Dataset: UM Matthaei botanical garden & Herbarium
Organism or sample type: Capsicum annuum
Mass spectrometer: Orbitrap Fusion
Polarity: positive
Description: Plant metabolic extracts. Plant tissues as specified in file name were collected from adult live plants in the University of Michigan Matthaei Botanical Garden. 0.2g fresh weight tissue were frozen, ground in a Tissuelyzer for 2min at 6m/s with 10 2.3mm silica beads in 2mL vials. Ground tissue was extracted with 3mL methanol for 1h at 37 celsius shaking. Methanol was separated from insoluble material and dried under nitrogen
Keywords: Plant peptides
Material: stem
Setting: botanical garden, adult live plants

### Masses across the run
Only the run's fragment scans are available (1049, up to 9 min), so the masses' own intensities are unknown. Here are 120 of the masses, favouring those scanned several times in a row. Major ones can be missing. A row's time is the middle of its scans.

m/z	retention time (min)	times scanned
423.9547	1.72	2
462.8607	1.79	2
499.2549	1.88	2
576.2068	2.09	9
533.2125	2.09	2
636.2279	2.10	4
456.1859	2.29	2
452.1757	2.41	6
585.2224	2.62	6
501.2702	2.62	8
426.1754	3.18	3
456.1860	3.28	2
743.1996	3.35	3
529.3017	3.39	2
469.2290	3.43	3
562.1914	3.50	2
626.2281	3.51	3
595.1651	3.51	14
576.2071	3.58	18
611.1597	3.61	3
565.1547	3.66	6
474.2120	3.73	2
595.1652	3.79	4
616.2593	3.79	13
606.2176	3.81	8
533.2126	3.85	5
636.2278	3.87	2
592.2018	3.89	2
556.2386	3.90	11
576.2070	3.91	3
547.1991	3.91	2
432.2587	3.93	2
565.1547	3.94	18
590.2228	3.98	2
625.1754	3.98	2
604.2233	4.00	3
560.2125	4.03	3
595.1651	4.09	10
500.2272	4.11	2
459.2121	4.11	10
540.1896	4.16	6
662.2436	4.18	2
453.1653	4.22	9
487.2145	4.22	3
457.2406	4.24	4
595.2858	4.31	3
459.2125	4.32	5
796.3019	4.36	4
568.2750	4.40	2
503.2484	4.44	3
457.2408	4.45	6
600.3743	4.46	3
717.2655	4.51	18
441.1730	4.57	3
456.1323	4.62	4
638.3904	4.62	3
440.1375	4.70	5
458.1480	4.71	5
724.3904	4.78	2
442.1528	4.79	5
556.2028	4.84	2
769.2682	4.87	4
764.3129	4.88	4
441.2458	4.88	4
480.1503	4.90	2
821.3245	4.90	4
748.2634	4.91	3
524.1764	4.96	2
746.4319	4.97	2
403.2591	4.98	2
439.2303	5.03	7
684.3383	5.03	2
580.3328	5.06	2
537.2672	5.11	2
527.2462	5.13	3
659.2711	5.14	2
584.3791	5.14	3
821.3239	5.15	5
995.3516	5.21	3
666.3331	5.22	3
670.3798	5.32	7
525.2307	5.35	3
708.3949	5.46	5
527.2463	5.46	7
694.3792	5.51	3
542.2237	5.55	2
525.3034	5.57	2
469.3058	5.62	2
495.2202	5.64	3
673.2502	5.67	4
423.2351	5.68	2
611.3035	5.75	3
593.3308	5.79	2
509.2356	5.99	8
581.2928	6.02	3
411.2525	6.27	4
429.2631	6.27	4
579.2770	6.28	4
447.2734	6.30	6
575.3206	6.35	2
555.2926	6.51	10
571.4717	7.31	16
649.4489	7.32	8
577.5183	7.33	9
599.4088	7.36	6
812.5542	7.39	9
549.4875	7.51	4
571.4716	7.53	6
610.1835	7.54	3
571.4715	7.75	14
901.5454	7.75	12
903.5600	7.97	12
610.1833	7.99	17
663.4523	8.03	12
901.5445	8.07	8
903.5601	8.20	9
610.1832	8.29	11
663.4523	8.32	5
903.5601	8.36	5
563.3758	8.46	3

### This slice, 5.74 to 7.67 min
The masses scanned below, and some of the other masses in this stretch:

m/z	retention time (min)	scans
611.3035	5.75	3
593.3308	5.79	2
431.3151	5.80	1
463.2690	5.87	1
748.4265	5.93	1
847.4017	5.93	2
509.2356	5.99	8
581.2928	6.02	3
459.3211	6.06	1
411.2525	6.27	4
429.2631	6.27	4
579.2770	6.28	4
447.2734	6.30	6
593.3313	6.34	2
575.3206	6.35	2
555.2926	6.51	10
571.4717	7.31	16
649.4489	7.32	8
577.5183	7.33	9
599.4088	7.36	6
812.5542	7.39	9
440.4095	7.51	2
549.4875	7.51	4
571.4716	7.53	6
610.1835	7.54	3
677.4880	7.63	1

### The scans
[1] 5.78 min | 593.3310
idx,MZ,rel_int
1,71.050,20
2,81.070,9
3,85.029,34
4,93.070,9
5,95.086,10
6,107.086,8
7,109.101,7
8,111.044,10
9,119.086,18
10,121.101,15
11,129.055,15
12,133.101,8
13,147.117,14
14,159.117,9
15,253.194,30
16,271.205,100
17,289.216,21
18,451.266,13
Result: Ion formula C32H49O10+; adduct and structure open.
Peaks: 71.050 C4H7O+; 81.070 C6H9+; 85.029 C4H5O2+; 93.070 C7H9+; 95.086 C7H11+; 107.086 C8H11+; 109.101 C8H13+; 111.044 C6H7O2+; 119.086 C9H11+; 121.101 C9H13+; 129.055 C6H9O3+; 133.101 C10H13+; 147.117 C11H15+; 159.117 C12H15+; 253.194 C19H25+; 271.205 C19H27O+; 289.216 C19H29O2+

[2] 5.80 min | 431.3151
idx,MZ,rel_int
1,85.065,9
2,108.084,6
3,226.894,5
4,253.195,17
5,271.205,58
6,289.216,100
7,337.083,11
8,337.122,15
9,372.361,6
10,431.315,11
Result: C27H43O4+; most likely C27H42O4 as [M+H]+. No structure assigned.
Peaks: 85.065 C5H9O+; 253.195 C19H25+ (loss of C8H18O4); 271.205 C19H27O+ (loss of C8H16O3); 289.216 C19H29O2+ (loss of C8H14O2); 431.315 C27H43O4+ precursor
Structure candidates for C27H42O4 [M+H]+, most likely first: 10% 1beta-Hydroxycrabbogenin, C=C1CCC2(OC1)OC1CC3C4CCC5CC(O)CC(O)C5(C)C4CCC3(C)C1C2C; 3% CC1C2C(CC3C4CCC5CC(O)CCC5(C)C4C=CC32C)OC12CCC(C)(O)CO2; 87% none of these

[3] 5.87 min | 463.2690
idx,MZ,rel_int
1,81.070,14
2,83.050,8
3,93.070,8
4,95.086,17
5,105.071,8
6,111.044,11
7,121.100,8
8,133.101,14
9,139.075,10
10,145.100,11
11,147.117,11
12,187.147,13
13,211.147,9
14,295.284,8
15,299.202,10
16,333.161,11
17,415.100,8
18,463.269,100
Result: Best ion formula, uncertain: C26H39O7+.
Peaks: 81.070 C6H9+; 83.050 C5H7O+; 93.070 C7H9+; 95.086 C7H11+; 105.071 C8H9+; 111.044 C6H7O2+; 121.100 C9H13+; 133.101 C10H13+; 139.075 C8H11O2+; 145.100 C11H13+; 147.117 C11H15+; 187.147 C14H19+; 211.147 C16H19+; 463.269 C26H39O7+ precursor
Structure candidates for C26H38O7 [M+H]+, most likely first: 13% C=C1CCC2C(C)(COC(C)=O)C(OC(C)=O)CCC2(C)C1CC=C1C(=O)OCC1OCC; 8% CC(CCC(=O)O)C1CCC2C3C(OC=O)CC4CC(=O)CCC4(C)C3CC(OC=O)C12C; 6% CC(C=CC1=C(C)CCCC1(C)C)=CC=CC(C)=CCOC(=O)C(=O)C(O)C(O)C(O)CO; 73% none of these

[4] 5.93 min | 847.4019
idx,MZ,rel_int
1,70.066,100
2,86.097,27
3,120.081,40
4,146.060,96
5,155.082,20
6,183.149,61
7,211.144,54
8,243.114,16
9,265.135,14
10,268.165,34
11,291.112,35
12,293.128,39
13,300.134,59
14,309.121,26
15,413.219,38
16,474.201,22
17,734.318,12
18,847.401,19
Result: Best ion formula, uncertain: C47H55N6O9+.
Peaks: 70.066 C4H8N+; 86.097 C5H12N+; 120.081 C8H10N+; 146.060 C9H8NO+; 155.082 C7H11N2O2+; 183.149 C10H19N2O+; 211.144 C11H19N2O2+; 268.165 C13H22N3O3+; 293.128 C18H17N2O2+; 300.134 C16H18N3O3+; 734.318 C41H44N5O8+ (loss of C6H11NO); 847.401 C47H55N6O9+ precursor

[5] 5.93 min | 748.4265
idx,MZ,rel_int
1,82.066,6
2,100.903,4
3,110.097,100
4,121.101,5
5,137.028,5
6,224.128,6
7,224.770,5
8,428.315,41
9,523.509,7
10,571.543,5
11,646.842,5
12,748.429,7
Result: By mass alone: 121.101 C9H13+, 110.097 C7H12N+, 82.066 C5H8N+. Candidate ion formulas, none certain: C40H62NO12+ 0.38.

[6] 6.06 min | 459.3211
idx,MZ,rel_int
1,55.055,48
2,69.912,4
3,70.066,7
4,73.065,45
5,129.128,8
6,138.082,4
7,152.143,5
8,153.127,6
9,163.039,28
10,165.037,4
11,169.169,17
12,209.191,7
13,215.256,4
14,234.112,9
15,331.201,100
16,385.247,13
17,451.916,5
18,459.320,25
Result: Best ion formula, uncertain: C27H43N2O4+.
Peaks: 55.055 C4H7+; 70.066 C4H8N+; 73.065 C4H9O+; 129.128 C8H17O+; 152.143 C10H18N+; 153.127 C10H17O+; 163.039 C9H7O3+; 169.169 C10H21N2+; 209.191 C14H25O+; 234.112 C13H16NO3+; 331.201 C19H27N2O3+ (loss of C8H16O); 385.247 C23H33N2O3+ (loss of C4H10O); 459.320 C27H43N2O4+ precursor

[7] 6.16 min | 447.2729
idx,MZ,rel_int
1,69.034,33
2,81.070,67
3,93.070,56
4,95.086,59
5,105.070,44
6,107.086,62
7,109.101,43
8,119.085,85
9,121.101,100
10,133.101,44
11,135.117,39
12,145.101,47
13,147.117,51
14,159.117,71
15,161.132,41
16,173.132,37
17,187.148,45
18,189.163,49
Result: Ion formula C26H39O6+; adduct and structure open. Class: Prenol lipids.
Peaks: 69.034 C4H5O+; 81.070 C6H9+; 93.070 C7H9+; 95.086 C7H11+; 105.070 C8H9+; 107.086 C8H11+; 109.101 C8H13+; 119.085 C9H11+; 121.101 C9H13+; 133.101 C10H13+; 135.117 C10H15+; 145.101 C11H13+; 147.117 C11H15+; 159.117 C12H15+; 161.132 C12H17+; 173.132 C13H17+; 187.148 C14H19+; 189.163 C14H21+

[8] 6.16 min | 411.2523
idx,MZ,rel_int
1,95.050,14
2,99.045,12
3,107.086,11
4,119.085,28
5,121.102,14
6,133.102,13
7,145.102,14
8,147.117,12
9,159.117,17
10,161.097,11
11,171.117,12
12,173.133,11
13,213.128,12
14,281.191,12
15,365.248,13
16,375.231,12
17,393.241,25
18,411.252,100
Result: Ion formula C26H35O4+; adduct and structure open.
Peaks: 95.050 C6H7O+; 99.045 C5H7O2+; 107.086 C8H11+; 119.085 C9H11+; 121.102 C9H13+; 133.102 C10H13+; 145.102 C11H13+; 147.117 C11H15+; 159.117 C12H15+; 161.097 C11H13O+; 171.117 C13H15+; 173.133 C13H17+; 213.128 C15H17O+ (loss of C11H18O3); 365.248 C25H33O2+ (loss of CH2O2); 375.231 C26H31O2+ (loss of 2 H2O); 393.241 C26H33O3+ (loss of H2O); 411.252 C26H35O4+ precursor

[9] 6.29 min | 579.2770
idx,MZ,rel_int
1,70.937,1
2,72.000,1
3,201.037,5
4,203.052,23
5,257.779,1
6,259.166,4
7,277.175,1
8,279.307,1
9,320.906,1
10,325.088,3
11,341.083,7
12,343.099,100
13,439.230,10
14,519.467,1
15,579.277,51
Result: C28H44NaO11+; most likely C28H44O11 as [M+Na]+. No structure assigned.
Peaks: 201.037 C6H10NaO6+; 203.052 C6H12NaO6+; 341.083 C13H18NaO9+; 343.099 C13H20NaO9+; 439.230 C21H36NaO8+ (loss of C7H8O3); 579.277 C28H44NaO11+ precursor

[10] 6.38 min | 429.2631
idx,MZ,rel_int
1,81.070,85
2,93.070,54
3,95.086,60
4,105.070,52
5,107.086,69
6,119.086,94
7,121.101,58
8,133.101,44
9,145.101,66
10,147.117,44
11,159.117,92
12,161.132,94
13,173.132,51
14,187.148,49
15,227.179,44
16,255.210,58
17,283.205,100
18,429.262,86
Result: Ion formula C26H37O5+; adduct and structure open.
Peaks: 81.070 C6H9+; 93.070 C7H9+; 95.086 C7H11+; 105.070 C8H9+; 107.086 C8H11+; 119.086 C9H11+; 121.101 C9H13+; 133.101 C10H13+; 145.101 C11H13+; 147.117 C11H15+; 159.117 C12H15+; 161.132 C12H17+; 173.132 C13H17+; 187.148 C14H19+; 227.179 C17H23+; 255.210 C19H27+ (loss of C7H10O5); 283.205 C20H27O+ (loss of C6H10O4); 429.262 C26H37O5+ precursor

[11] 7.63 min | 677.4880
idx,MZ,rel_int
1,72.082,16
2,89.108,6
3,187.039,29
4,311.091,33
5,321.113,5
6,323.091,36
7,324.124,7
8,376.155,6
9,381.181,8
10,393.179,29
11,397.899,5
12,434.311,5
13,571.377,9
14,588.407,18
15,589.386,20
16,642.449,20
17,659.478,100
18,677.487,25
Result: C42H65N2O5+; most likely C42H64N2O5 as [M+H]+. No structure assigned. Class: Prenol lipids.
Peaks: 72.082 C4H10N+; 89.108 C4H13N2+; 187.039 C11H7O3+; 311.091 C18H15O5+; 321.113 C20H17O4+; 323.091 C19H15O5+; 381.181 C22H25N2O4+; 393.179 C23H25N2O4+; 589.386 C38H53O5+ (loss of C4H12N2); 642.449 C42H60NO4+ (loss of H2O + NH3); 659.478 C42H63N2O4+ (loss of H2O); 677.487 C42H65N2O5+ precursor

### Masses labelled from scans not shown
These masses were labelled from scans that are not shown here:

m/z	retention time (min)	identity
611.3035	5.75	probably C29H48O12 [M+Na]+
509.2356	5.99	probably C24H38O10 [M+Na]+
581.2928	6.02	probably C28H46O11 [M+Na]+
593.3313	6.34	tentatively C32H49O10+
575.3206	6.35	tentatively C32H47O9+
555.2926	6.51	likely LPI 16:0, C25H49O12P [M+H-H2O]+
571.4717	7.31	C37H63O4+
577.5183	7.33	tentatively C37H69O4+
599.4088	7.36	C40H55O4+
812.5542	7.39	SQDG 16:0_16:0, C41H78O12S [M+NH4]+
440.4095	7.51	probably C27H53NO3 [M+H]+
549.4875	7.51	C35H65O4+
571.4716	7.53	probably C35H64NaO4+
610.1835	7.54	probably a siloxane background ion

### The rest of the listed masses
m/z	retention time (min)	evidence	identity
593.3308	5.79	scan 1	C32H49O10+
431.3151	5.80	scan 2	probably C27H42O4 [M+H]+
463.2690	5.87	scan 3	tentatively C26H39O7+
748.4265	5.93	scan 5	unknown
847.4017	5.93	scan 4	tentatively C47H55N6O9+
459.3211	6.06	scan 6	tentatively C27H43N2O4+
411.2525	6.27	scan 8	C26H35O4+
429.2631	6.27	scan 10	C26H37O5+
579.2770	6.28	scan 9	probably C28H44O11 [M+Na]+
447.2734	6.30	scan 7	C26H39O6+
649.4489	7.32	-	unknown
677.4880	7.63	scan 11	probably C42H64N2O5 [M+H]+